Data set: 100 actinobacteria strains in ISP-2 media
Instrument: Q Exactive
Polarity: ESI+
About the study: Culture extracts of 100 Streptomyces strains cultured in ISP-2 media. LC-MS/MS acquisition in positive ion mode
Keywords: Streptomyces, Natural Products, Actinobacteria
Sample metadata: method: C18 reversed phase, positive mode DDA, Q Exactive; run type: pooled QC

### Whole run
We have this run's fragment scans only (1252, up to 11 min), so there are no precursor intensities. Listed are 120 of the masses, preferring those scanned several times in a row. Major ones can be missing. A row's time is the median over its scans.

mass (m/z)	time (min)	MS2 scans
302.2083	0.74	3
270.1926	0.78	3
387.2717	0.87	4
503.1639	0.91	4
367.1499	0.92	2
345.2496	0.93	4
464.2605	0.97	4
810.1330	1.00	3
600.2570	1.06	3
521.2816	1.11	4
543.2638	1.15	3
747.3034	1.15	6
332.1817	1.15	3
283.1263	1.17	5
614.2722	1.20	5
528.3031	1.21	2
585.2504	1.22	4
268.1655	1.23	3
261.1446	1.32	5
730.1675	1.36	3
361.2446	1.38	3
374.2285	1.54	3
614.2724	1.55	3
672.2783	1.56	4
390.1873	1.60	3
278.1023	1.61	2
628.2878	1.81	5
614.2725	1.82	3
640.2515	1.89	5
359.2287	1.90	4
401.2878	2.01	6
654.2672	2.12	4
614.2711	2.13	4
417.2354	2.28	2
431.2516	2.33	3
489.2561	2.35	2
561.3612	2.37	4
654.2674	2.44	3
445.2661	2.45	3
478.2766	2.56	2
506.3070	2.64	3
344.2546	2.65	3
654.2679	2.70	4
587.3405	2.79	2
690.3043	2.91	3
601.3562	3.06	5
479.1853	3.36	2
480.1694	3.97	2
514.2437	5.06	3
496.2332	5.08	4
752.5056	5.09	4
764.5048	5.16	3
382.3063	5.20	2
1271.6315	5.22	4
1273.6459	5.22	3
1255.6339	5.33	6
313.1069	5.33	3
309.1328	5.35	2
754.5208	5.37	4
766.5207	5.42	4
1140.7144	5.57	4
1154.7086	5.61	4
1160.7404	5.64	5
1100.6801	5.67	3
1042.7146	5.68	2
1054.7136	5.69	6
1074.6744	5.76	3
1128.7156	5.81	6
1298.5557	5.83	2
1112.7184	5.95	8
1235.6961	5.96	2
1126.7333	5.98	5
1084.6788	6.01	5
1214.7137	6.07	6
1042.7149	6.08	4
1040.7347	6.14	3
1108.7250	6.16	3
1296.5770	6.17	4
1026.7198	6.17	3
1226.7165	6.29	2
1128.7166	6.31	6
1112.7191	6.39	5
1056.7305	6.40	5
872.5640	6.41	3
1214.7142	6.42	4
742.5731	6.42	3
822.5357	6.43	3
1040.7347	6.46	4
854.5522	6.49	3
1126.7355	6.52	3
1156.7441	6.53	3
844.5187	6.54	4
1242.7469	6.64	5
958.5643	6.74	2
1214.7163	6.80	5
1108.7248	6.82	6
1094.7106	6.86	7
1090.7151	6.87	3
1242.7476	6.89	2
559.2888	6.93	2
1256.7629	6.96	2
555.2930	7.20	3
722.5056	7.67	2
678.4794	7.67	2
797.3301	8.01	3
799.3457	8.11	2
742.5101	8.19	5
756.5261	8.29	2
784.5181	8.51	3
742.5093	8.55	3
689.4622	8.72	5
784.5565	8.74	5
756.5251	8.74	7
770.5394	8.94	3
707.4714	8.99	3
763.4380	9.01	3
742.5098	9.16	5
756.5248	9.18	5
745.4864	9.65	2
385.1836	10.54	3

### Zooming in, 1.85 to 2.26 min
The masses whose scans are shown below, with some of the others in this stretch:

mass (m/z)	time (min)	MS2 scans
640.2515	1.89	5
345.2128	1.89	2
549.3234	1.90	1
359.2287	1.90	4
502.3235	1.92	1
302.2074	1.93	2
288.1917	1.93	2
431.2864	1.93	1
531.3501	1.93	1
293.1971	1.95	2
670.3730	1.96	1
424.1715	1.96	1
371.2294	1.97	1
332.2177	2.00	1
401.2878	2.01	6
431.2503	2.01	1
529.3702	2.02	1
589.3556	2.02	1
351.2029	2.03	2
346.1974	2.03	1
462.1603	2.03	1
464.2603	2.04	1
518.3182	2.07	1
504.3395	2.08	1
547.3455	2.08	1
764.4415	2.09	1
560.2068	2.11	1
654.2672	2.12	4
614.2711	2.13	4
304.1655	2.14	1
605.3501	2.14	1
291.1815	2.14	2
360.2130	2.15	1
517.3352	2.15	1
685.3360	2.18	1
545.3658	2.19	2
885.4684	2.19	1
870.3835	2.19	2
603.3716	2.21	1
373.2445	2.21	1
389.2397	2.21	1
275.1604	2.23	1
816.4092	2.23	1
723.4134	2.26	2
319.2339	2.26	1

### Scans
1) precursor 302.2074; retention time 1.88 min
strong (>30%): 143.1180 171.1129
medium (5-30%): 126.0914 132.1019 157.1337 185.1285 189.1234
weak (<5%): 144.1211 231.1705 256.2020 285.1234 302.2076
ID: Likely formula C14H27N3O4 ([M+H]+, ion C14H28N3O4+).
Peak assignments: 126.0914 C7H12NO+ | 132.1019 C6H14NO2+ | 143.1180 C7H15N2O+ | 157.1337 C8H17N2O+ | 171.1129 C8H15N2O2+ | 185.1285 C9H17N2O2+ | 189.1234 C8H17N2O3+ | 302.2076 C14H28N3O4+ precursor

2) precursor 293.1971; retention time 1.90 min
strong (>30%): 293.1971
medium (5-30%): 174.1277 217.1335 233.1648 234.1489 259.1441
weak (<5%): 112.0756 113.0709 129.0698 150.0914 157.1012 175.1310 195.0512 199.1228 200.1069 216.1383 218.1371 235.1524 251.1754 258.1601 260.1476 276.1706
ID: Tentative composition C15H25N4O2+.
Peak assignments: 112.0756 C6H10NO+ | 113.0709 C5H9N2O+ | 129.0698 C10H9+ | 150.0914 C9H12NO+ | 157.1012 C12H13+ | 174.1277 C12H16N+ | 199.1228 C13H15N2+ | 200.1069 C13H14NO+ | 216.1383 C14H18NO+ (CH7N3O lost) | 217.1335 C13H17N2O+ (C2H8N2O lost) | 233.1648 C14H21N2O+ (CH4N2O lost) | 234.1489 C14H20NO2+ (CH5N3 lost) | 251.1754 C14H23N2O2+ (CH2N2 lost) | 258.1601 C15H20N3O+ (H2O + NH3 lost) | 276.1706 C15H22N3O2+ (NH3 lost) | 293.1971 C15H25N4O2+ precursor

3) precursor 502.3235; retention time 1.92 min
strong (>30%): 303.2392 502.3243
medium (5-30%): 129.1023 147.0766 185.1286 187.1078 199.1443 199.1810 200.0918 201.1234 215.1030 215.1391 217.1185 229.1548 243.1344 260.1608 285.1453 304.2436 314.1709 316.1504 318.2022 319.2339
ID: Likely formula C23H43N5O7 ([M+H]+, ion C23H44N5O7+).
Peak assignments: 129.1023 C6H13N2O+ | 147.0766 C5H11N2O3+ | 185.1286 C9H17N2O2+ | 187.1078 C8H15N2O3+ | 199.1443 C10H19N2O2+ | 199.1810 C11H23N2O+ | 200.0918 C9H14NO4+ | 201.1234 C9H17N2O3+ | 215.1030 C9H15N2O4+ | 215.1391 C10H19N2O3+ | 217.1185 C9H17N2O4+ | 229.1548 C11H21N2O3+ | 243.1344 C11H19N2O4+ | 260.1608 C11H22N3O4+ | 285.1453 C13H21N2O5+ | 303.2392 C14H31N4O3+ | 314.1709 C14H24N3O5+ | 316.1504 C13H22N3O6+ | 318.2022 C14H28N3O5+ | 319.2339 C14H31N4O4+ | 502.3243 C23H44N5O7+ precursor

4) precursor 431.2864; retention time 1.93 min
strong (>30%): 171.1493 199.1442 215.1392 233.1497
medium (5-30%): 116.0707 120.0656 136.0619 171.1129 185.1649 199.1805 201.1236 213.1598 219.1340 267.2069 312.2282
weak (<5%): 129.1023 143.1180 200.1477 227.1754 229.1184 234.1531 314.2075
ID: Likely formula C20H38N4O6 ([M+H]+, ion C20H39N4O6+).
Peak assignments: 116.0707 C5H10NO2+ | 120.0656 C4H10NO3+ | 129.1023 C6H13N2O+ | 143.1180 C7H15N2O+ | 171.1129 C8H15N2O2+ | 171.1493 C9H19N2O+ | 185.1649 C10H21N2O+ | 199.1442 C10H19N2O2+ | 199.1805 C11H23N2O+ | 201.1236 C9H17N2O3+ | 213.1598 C11H21N2O2+ | 215.1392 C10H19N2O3+ | 219.1340 C9H19N2O4+ | 227.1754 C12H23N2O2+ | 229.1184 C10H17N2O4+ | 233.1497 C10H21N2O4+ | 267.2069 C15H27N2O2+ | 312.2282 C16H30N3O3+ | 314.2075 C15H28N3O4+

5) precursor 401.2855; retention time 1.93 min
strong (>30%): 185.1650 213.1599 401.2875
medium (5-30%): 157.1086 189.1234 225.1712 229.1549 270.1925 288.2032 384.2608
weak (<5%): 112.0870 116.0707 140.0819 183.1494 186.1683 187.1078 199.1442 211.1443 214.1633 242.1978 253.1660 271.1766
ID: Tentatively Arg-Ile-Leu, CCC(C)C(NC(=O)C(N)CCCN=C(N)N)C(=O)NC(CC(C)C)C(=O)O or a related isomer (C18H36N6O4, [M+H]+).
Peak assignments: 112.0870 C5H10N3+ | 116.0707 C5H10NO2+ | 140.0819 C6H10N3O+ | 157.1086 C6H13N4O+ | 183.1494 C10H19N2O+ | 185.1650 C10H21N2O+ | 187.1078 C8H15N2O3+ | 189.1234 C8H17N2O3+ | 199.1442 C10H19N2O2+ | 211.1443 C11H19N2O2+ | 213.1599 C11H21N2O2+ | 225.1712 C11H21N4O+ | 229.1549 C11H21N2O3+ | 242.1978 C11H24N5O+ | 253.1660 C12H21N4O2+ | 270.1925 C12H24N5O2+ | 271.1766 C12H23N4O3+ | 288.2032 C12H26N5O3+ | 384.2608 C18H34N5O4+ (NH3 lost) | 401.2875 C18H37N6O4+ precursor

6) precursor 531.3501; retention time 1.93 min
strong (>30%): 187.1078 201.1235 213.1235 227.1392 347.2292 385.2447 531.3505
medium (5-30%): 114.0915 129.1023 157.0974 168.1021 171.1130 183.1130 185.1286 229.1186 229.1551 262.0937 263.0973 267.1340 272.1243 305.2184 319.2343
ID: Likely formula C24H46N6O7 ([M+H]+, ion C24H47N6O7+). A better scan would help confirm this.
Peak assignments: 114.0915 C6H12NO+ | 129.1023 C6H13N2O+ | 157.0974 C7H13N2O2+ | 168.1021 C9H14NO2+ | 171.1130 C8H15N2O2+ | 183.1130 C9H15N2O2+ | 185.1286 C9H17N2O2+ | 187.1078 C8H15N2O3+ | 201.1235 C9H17N2O3+ | 213.1235 C10H17N2O3+ | 227.1392 C11H19N2O3+ | 229.1186 C10H17N2O4+ | 229.1551 C11H21N2O3+ | 262.0937 C11H12N5O3+ | 267.1340 C13H19N2O4+ | 272.1243 C11H18N3O5+ | 305.2184 C13H29N4O4+ | 319.2343 C14H31N4O4+ | 347.2292 C15H31N4O5+ | 385.2447 C18H33N4O5+ | 531.3505 C24H47N6O7+ precursor

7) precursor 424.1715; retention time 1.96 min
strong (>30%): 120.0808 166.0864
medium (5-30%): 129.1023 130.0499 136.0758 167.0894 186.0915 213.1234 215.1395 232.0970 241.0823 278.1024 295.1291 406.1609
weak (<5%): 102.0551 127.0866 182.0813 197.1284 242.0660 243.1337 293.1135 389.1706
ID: Likely formula C19H25N3O8 ([M+H]+, ion C19H26N3O8+). Likely class: Carboxylic acids and derivatives.
Chance of each structure for C19H25N3O8 [M+H]+: NC(CCC(=O)NC(CCC(=O)NC(Cc1ccccc1)C(=O)O)C(=O)O)C(=O)O (in silico), p=16% | NC(CCC(=O)NC(CCC(=O)O)C(=O)NC(Cc1ccccc1)C(=O)O)C(=O)O (in silico), p=3% | something else, p=81%
Peak assignments: 102.0551 C4H8NO2+ | 120.0808 C8H10N+ | 127.0866 C6H11N2O+ | 129.1023 C6H13N2O+ | 130.0499 C5H8NO3+ | 136.0758 C8H10NO+ | 166.0864 C9H12NO2+ | 182.0813 C9H12NO3+ | 186.0915 C12H12NO+ | 197.1284 C10H17N2O2+ | 213.1234 C10H17N2O3+ | 215.1395 C10H19N2O3+ | 232.0970 C13H14NO3+ | 241.0823 C10H13N2O5+ | 243.1337 C11H19N2O4+ | 278.1024 C14H16NO5+ | 295.1291 C14H19N2O5+ | 406.1609 C19H24N3O7+ (H2O lost)

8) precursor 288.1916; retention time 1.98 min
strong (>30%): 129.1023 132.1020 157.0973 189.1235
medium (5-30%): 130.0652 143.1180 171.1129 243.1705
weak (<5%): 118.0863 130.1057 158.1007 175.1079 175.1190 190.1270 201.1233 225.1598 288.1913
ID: Likely formula C13H25N3O4 ([M+H]+, ion C13H26N3O4+).
Chance of each structure for C13H25N3O4 [M+H]+: Val-Gly-Ile, CCC(C)C(NC(=O)CNC(=O)C(N)C(C)C)C(=O)O, p=16% | Val-Gly-Leu, CC(C)CC(NC(=O)CNC(=O)C(N)C(C)C)C(=O)O, p=4% | something else, p=80%
Peak assignments: 129.1023 C6H13N2O+ | 130.0652 C9H8N+ | 132.1020 C6H14NO2+ | 143.1180 C7H15N2O+ | 157.0973 C7H13N2O2+ | 171.1129 C8H15N2O2+ | 175.1079 C7H15N2O3+ | 189.1235 C8H17N2O3+ (C5H9NO lost) | 243.1705 C12H23N2O3+ (CH3NO lost) | 288.1913 C13H26N3O4+ precursor

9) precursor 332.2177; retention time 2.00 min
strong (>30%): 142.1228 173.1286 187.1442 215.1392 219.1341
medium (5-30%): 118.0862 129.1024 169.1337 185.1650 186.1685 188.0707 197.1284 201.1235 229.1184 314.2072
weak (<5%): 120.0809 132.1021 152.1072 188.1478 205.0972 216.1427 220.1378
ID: Likely formula C15H29N3O5 ([M+H]+, ion C15H30N3O5+). Likely class: Polypeptides.
Chance of each structure for C15H29N3O5 [M+H]+: Leu-Thr-Val, CC(C)CC(N)C(=O)NC(C(=O)NC(C(=O)O)C(C)C)C(C)O, p=18% | Ile-Thr-Val, CCC(C)C(N)C(=O)NC(C(=O)NC(C(=O)O)C(C)C)C(C)O, p=9% | something else, p=73%
Peak assignments: 118.0862 C5H12NO2+ | 120.0809 C8H10N+ | 129.1024 C6H13N2O+ | 142.1228 C8H16NO+ | 152.1072 C9H14NO+ | 169.1337 C9H17N2O+ | 173.1286 C8H17N2O2+ | 185.1650 C10H21N2O+ | 187.1442 C9H19N2O2+ | 197.1284 C10H17N2O2+ | 201.1235 C9H17N2O3+ | 215.1392 C10H19N2O3+ | 219.1341 C9H19N2O4+ | 229.1184 C10H17N2O4+ | 314.2072 C15H28N3O4+ (H2O lost)

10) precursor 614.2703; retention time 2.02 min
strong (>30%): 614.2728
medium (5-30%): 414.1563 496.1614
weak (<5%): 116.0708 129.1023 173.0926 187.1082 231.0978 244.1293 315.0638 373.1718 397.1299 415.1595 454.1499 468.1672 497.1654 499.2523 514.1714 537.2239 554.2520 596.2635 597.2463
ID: Candidate ion formulas, none certain: C30H38F2N7O3S+, score 0.62; C31H40N3O10+, score 0.36. Assuming C30H38F2N7O3S+: fragment formulas: 597.2463 C30H35F2N6O3S+, 596.2635 C30H36F2N7O2S+, 554.2520 C28H34F2N7OS+, 537.2239 C28H31F2N6OS+, 514.1714 C25H26F2N5O3S+, 496.1614 C25H24F2N5O2S+, 454.1499 C23H22F2N5OS+, 397.1299 C21H19F2N4S+, 244.1293 C8H20F2N3OS+, 187.1082 C8H15N2O3+, 173.0926 C7H13N2O3+, 129.1023 C6H13N2O+, 116.0708 C5H10NO2+.

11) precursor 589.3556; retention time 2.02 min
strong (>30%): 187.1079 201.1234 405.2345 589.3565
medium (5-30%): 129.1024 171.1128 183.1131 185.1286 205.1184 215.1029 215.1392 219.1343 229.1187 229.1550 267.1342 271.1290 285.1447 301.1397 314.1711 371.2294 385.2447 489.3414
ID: Likely formula C26H48N6O9 ([M+H]+, ion C26H49N6O9+). Likely class: Fatty Acyls.
Peak assignments: 129.1024 C6H13N2O+ | 171.1128 C8H15N2O2+ | 183.1131 C9H15N2O2+ | 185.1286 C9H17N2O2+ | 187.1079 C8H15N2O3+ | 201.1234 C9H17N2O3+ | 205.1184 C8H17N2O4+ | 215.1029 C9H15N2O4+ | 215.1392 C10H19N2O3+ | 219.1343 C9H19N2O4+ | 229.1187 C10H17N2O4+ | 229.1550 C11H21N2O3+ | 267.1342 C13H19N2O4+ | 271.1290 C12H19N2O5+ | 285.1447 C13H21N2O5+ | 314.1711 C14H24N3O5+ | 371.2294 C17H31N4O5+ | 405.2345 C17H33N4O7+ | 589.3565 C26H49N6O9+ precursor

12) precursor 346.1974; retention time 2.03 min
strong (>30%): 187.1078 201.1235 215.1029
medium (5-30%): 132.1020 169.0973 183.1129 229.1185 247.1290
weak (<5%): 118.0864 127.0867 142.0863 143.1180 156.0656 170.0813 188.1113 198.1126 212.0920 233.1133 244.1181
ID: Tentatively Ile-Asp-Val, CCC(C)C(N)C(=O)NC(CC(=O)O)C(=O)NC(C(=O)O)C(C)C or a related isomer (C15H27N3O6, [M+H]+).
Peak assignments: 132.1020 C6H14NO2+ | 156.0656 C7H10NO3+ | 169.0973 C8H13N2O2+ | 183.1129 C9H15N2O2+ | 187.1078 C8H15N2O3+ | 201.1235 C9H17N2O3+ | 215.1029 C9H15N2O4+ | 229.1185 C10H17N2O4+ | 233.1133 C9H17N2O5+ | 244.1181 C11H18NO5+ | 247.1290 C10H19N2O5+ (C5H9NO lost)

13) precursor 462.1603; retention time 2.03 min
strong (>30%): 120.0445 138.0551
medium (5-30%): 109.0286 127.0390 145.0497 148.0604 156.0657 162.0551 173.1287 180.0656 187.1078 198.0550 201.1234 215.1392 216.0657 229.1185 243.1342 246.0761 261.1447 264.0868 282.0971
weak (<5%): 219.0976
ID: Likely formula C19H27NO12 ([M+H]+, ion C19H28NO12+).
Peak assignments: 109.0286 C6H5O2+ | 120.0445 C7H6NO+ | 127.0390 C6H7O3+ | 138.0551 C7H8NO2+ | 145.0497 C6H9O4+ | 148.0604 C5H10NO4+ | 156.0657 C7H10NO3+ | 162.0551 C9H8NO2+ | 180.0656 C9H10NO3+ | 198.0550 C12H8NO2+ | 216.0657 C12H10NO3+ | 246.0761 C13H12NO4+ | 264.0868 C13H14NO5+ | 282.0971 C13H16NO6+

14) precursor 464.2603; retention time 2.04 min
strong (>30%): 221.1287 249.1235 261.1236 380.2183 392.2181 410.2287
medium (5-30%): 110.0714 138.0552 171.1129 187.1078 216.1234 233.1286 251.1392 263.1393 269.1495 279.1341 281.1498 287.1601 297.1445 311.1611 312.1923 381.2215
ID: Precursor loses 3 H2O to 410.2287. Fragments with one fitting formula: 171.1129 C8H15N2O2+, 138.0552 C7H8NO2+, 110.0714 C5H8N3+.

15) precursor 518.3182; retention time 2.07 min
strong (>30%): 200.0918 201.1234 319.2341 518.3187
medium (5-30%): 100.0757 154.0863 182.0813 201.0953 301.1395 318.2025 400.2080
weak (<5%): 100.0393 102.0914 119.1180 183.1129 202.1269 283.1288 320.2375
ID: Likely formula C23H43N5O8 ([M+H]+, ion C23H44N5O8+).
Chance of each structure for C23H43N5O8 [M+H]+: NCCCCCN(O)C(=O)CCC(=O)NCCCCCN(O)C(=O)CCC(=O)NCCCCC(=O)O (in silico), p=9% | CC(C)C(NC(=O)CCC(=O)N(O)CCCCCNC(=O)CCC(=O)N(O)CCCCCN)C(=O)O (in silico), p=8% | something else, p=83%
Peak assignments: 100.0757 C5H10NO+ | 154.0863 C8H12NO2+ | 182.0813 C9H12NO3+ | 200.0918 C9H14NO4+ | 201.1234 C9H17N2O3+ | 301.1395 C13H21N2O6+ | 318.2025 C14H28N3O5+ | 319.2341 C14H31N4O4+ | 400.2080 C18H30N3O7+ | 518.3187 C23H44N5O8+ precursor

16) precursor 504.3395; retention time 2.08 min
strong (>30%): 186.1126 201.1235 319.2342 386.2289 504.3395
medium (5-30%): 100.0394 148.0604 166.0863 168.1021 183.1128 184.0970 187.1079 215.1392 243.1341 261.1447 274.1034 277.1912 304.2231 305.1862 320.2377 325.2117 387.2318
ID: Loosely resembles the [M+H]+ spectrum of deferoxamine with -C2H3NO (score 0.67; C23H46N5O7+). Fragments with one fitting formula: 100.0394 C4H6NO2+.

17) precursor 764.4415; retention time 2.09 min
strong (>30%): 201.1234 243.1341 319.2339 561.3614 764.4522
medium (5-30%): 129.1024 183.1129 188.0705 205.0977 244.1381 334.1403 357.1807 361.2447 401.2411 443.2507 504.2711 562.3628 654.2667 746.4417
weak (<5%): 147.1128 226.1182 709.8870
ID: Likely formula C33H61N7O13 ([M+H]+, ion C33H62N7O13+).
Peak assignments: 129.1024 C6H13N2O+ | 147.1128 C6H15N2O2+ | 183.1129 C9H15N2O2+ | 188.0705 C11H10NO2+ | 201.1234 C9H17N2O3+ | 205.0977 C11H13N2O2+ | 226.1182 C10H16N3O3+ | 243.1341 C11H19N2O4+ | 319.2339 C14H31N4O4+ | 357.1807 C20H25N2O4+ | 361.2447 C16H33N4O5+ | 443.2507 C20H35N4O7+ | 561.3614 C25H49N6O8+

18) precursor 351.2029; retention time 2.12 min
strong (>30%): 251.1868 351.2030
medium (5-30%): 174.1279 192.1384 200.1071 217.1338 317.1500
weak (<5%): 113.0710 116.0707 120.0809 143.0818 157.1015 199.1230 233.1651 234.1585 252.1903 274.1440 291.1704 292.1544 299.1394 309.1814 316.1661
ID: Likely formula C17H26N4O4 ([M+H]+, ion C17H27N4O4+).
Chance of each structure for C17H26N4O4 [M+H]+: NC(N)=NCCCC(O)C(Cc1ccccc1)NC(=O)CCC(=O)O (in silico), p=21% | something else, p=79%
Peak assignments: 120.0809 C8H10N+ | 157.1015 C12H13+ | 174.1279 C12H16N+ | 192.1384 C12H18NO+ | 200.1071 C13H14NO+ | 217.1338 C13H17N2O+ | 233.1651 C14H21N2O+ | 251.1868 C13H23N4O+ | 291.1704 C16H23N2O3+ (CH4N2O lost) | 292.1544 C16H22NO4+ (CH5N3 lost) | 351.2030 C17H27N4O4+ precursor

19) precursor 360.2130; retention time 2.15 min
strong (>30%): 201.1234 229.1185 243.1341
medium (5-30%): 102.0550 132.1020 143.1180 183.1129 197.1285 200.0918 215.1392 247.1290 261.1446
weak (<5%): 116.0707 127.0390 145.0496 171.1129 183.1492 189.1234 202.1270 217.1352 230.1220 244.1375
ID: Likely formula C16H29N3O6 ([M+H]+, ion C16H30N3O6+).
Peak assignments: 102.0550 C4H8NO2+ | 132.1020 C6H14NO2+ | 143.1180 C7H15N2O+ | 145.0496 C6H9O4+ | 183.1129 C9H15N2O2+ | 197.1285 C10H17N2O2+ | 200.0918 C9H14NO4+ | 201.1234 C9H17N2O3+ | 215.1392 C10H19N2O3+ | 229.1185 C10H17N2O4+ | 243.1341 C11H19N2O4+ | 247.1290 C10H19N2O5+ | 261.1446 C11H21N2O5+ (C5H9NO lost)

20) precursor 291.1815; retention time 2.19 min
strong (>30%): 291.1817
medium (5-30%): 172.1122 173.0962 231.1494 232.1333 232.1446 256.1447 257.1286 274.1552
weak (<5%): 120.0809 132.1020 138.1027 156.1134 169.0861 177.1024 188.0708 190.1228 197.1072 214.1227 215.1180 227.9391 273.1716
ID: Likely formula C15H22N4O2 ([M+H]+, ion C15H23N4O2+).
Peak assignments: 120.0809 C8H10N+ | 132.1020 C6H14NO2+ | 138.1027 C7H12N3+ | 156.1134 C7H14N3O+ | 172.1122 C12H14N+ | 173.0962 C12H13O+ | 177.1024 C10H13N2O+ | 188.0708 C11H10NO2+ | 190.1228 C12H16NO+ | 197.1072 C13H13N2+ | 214.1227 C14H16NO+ (CH7N3O lost) | 215.1180 C13H15N2O+ (C2H8N2O lost) | 231.1494 C14H19N2O+ (CH4N2O lost) | 232.1333 C14H18NO2+ (CH5N3 lost) | 232.1446 C13H18N3O+ (C2H5NO lost) | 256.1447 C15H18N3O+ (H2O + NH3 lost) | 273.1716 C15H21N4O+ (H2O lost) | 274.1552 C15H20N3O2+ (NH3 lost) | 291.1817 C15H23N4O2+ precursor

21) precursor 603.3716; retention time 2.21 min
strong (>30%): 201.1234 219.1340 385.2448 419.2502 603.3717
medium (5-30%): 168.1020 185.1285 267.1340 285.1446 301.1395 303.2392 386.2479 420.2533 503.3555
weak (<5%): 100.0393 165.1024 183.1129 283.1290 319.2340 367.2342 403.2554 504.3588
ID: Likely formula C27H50N6O9 ([M+H]+, ion C27H51N6O9+).
Chance of each structure for C27H50N6O9 [M+H]+: NCCCCCNC(=O)CCC(=O)N(O)CCCCCNC(=O)CCC(=O)N(O)CCCCCNC(=O)CCC(=O)O (in silico), p=12% | something else, p=88%
Peak assignments: 100.0393 C4H6NO2+ | 168.1020 C9H14NO2+ | 183.1129 C9H15N2O2+ | 185.1285 C9H17N2O2+ | 201.1234 C9H17N2O3+ | 219.1340 C9H19N2O4+ | 267.1340 C13H19N2O4+ | 283.1290 C13H19N2O5+ | 285.1446 C13H21N2O5+ | 301.1395 C13H21N2O6+ | 303.2392 C14H31N4O3+ | 319.2340 C14H31N4O4+ | 419.2502 C18H35N4O7+ | 503.3555 C23H47N6O6+ | 603.3717 C27H51N6O9+ precursor

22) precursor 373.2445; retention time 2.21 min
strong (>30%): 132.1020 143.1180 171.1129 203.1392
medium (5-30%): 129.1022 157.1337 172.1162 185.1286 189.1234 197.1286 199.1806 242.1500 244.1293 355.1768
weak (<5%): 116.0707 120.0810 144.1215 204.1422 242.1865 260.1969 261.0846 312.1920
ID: Likely formula C17H32N4O5 ([M+H]+, ion C17H33N4O5+).
Peak assignments: 116.0707 C5H10NO2+ | 129.1022 C6H13N2O+ | 132.1020 C6H14NO2+ | 143.1180 C7H15N2O+ | 157.1337 C8H17N2O+ | 171.1129 C8H15N2O2+ | 185.1286 C9H17N2O2+ | 189.1234 C8H17N2O3+ | 197.1286 C10H17N2O2+ | 199.1806 C11H23N2O+ | 203.1392 C9H19N2O3+ | 242.1500 C11H20N3O3+ | 242.1865 C12H24N3O2+ | 244.1293 C10H18N3O4+ | 260.1969 C12H26N3O3+ | 312.1920 C15H26N3O4+ (C2H7NO lost)

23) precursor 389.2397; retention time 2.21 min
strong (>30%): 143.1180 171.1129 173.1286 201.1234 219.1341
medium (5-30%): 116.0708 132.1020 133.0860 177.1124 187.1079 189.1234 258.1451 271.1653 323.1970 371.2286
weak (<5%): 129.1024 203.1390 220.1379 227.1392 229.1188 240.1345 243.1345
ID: Likely formula C17H32N4O6 ([M+H]+, ion C17H33N4O6+). Likely class: Polypeptides.
Peak assignments: 116.0708 C5H10NO2+ | 129.1024 C6H13N2O+ | 132.1020 C6H14NO2+ | 133.0860 C6H13O3+ | 143.1180 C7H15N2O+ | 171.1129 C8H15N2O2+ | 173.1286 C8H17N2O2+ | 177.1124 C8H17O4+ | 187.1079 C8H15N2O3+ | 189.1234 C8H17N2O3+ | 201.1234 C9H17N2O3+ | 219.1341 C9H19N2O4+ | 258.1451 C11H20N3O4+ | 271.1653 C13H23N2O4+ | 371.2286 C17H31N4O5+ (H2O lost)

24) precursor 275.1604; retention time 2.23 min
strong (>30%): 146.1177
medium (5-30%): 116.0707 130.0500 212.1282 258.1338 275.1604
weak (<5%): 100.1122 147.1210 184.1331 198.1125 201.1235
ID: Likely formula C12H22N2O5 ([M+H]+, ion C12H23N2O5+). Likely class: Carboxylic acids and derivatives.
Peak assignments: 116.0707 C5H10NO2+ | 130.0500 C5H8NO3+ | 146.1177 C7H16NO2+ | 212.1282 C11H18NO3+ (CH5NO2 lost) | 258.1338 C12H20NO5+ (NH3 lost) | 275.1604 C12H23N2O5+ precursor

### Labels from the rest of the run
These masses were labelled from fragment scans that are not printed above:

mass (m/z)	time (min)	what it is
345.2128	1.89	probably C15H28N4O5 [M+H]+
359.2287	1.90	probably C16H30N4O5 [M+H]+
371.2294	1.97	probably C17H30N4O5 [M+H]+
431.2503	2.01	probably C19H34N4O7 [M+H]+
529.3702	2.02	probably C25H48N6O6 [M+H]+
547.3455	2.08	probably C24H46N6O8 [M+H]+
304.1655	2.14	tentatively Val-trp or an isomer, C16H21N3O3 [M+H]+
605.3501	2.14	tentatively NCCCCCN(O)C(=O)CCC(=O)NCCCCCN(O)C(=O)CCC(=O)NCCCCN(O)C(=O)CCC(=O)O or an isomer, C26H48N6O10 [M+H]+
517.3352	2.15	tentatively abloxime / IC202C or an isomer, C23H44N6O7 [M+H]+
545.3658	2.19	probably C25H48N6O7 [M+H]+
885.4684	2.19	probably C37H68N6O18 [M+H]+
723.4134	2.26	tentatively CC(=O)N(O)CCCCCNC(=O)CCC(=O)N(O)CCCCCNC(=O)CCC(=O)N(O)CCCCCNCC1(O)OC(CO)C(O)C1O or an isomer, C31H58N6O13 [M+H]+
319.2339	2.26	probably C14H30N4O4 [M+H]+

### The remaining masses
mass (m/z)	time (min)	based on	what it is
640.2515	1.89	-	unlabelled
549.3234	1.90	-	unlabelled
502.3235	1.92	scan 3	probably C23H43N5O7 [M+H]+
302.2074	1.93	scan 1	probably C14H27N3O4 [M+H]+
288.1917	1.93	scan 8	probably C13H25N3O4 [M+H]+
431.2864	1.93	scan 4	probably C20H38N4O6 [M+H]+
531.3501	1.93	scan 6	probably C24H46N6O7 [M+H]+
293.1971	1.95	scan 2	tentatively C15H25N4O2+
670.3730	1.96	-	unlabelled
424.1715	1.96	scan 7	probably C19H25N3O8 [M+H]+
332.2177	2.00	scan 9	probably C15H29N3O5 [M+H]+
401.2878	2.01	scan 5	tentatively Arg-Ile-Leu or an isomer, C18H36N6O4 [M+H]+
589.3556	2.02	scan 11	probably C26H48N6O9 [M+H]+
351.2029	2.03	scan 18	probably C17H26N4O4 [M+H]+
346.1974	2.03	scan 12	tentatively Ile-Asp-Val or an isomer, C15H27N3O6 [M+H]+
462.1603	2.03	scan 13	probably C19H27NO12 [M+H]+
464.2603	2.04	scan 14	unlabelled
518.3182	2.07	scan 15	probably C23H43N5O8 [M+H]+
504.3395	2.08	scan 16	unlabelled
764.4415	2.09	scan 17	probably C33H61N7O13 [M+H]+
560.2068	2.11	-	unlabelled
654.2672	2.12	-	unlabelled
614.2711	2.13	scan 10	unlabelled
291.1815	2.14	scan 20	probably C15H22N4O2 [M+H]+
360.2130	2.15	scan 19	probably C16H29N3O6 [M+H]+
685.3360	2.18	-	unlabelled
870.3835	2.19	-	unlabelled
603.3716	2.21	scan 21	probably C27H50N6O9 [M+H]+
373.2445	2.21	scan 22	probably C17H32N4O5 [M+H]+
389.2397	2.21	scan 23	probably C17H32N4O6 [M+H]+
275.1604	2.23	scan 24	probably C12H22N2O5 [M+H]+
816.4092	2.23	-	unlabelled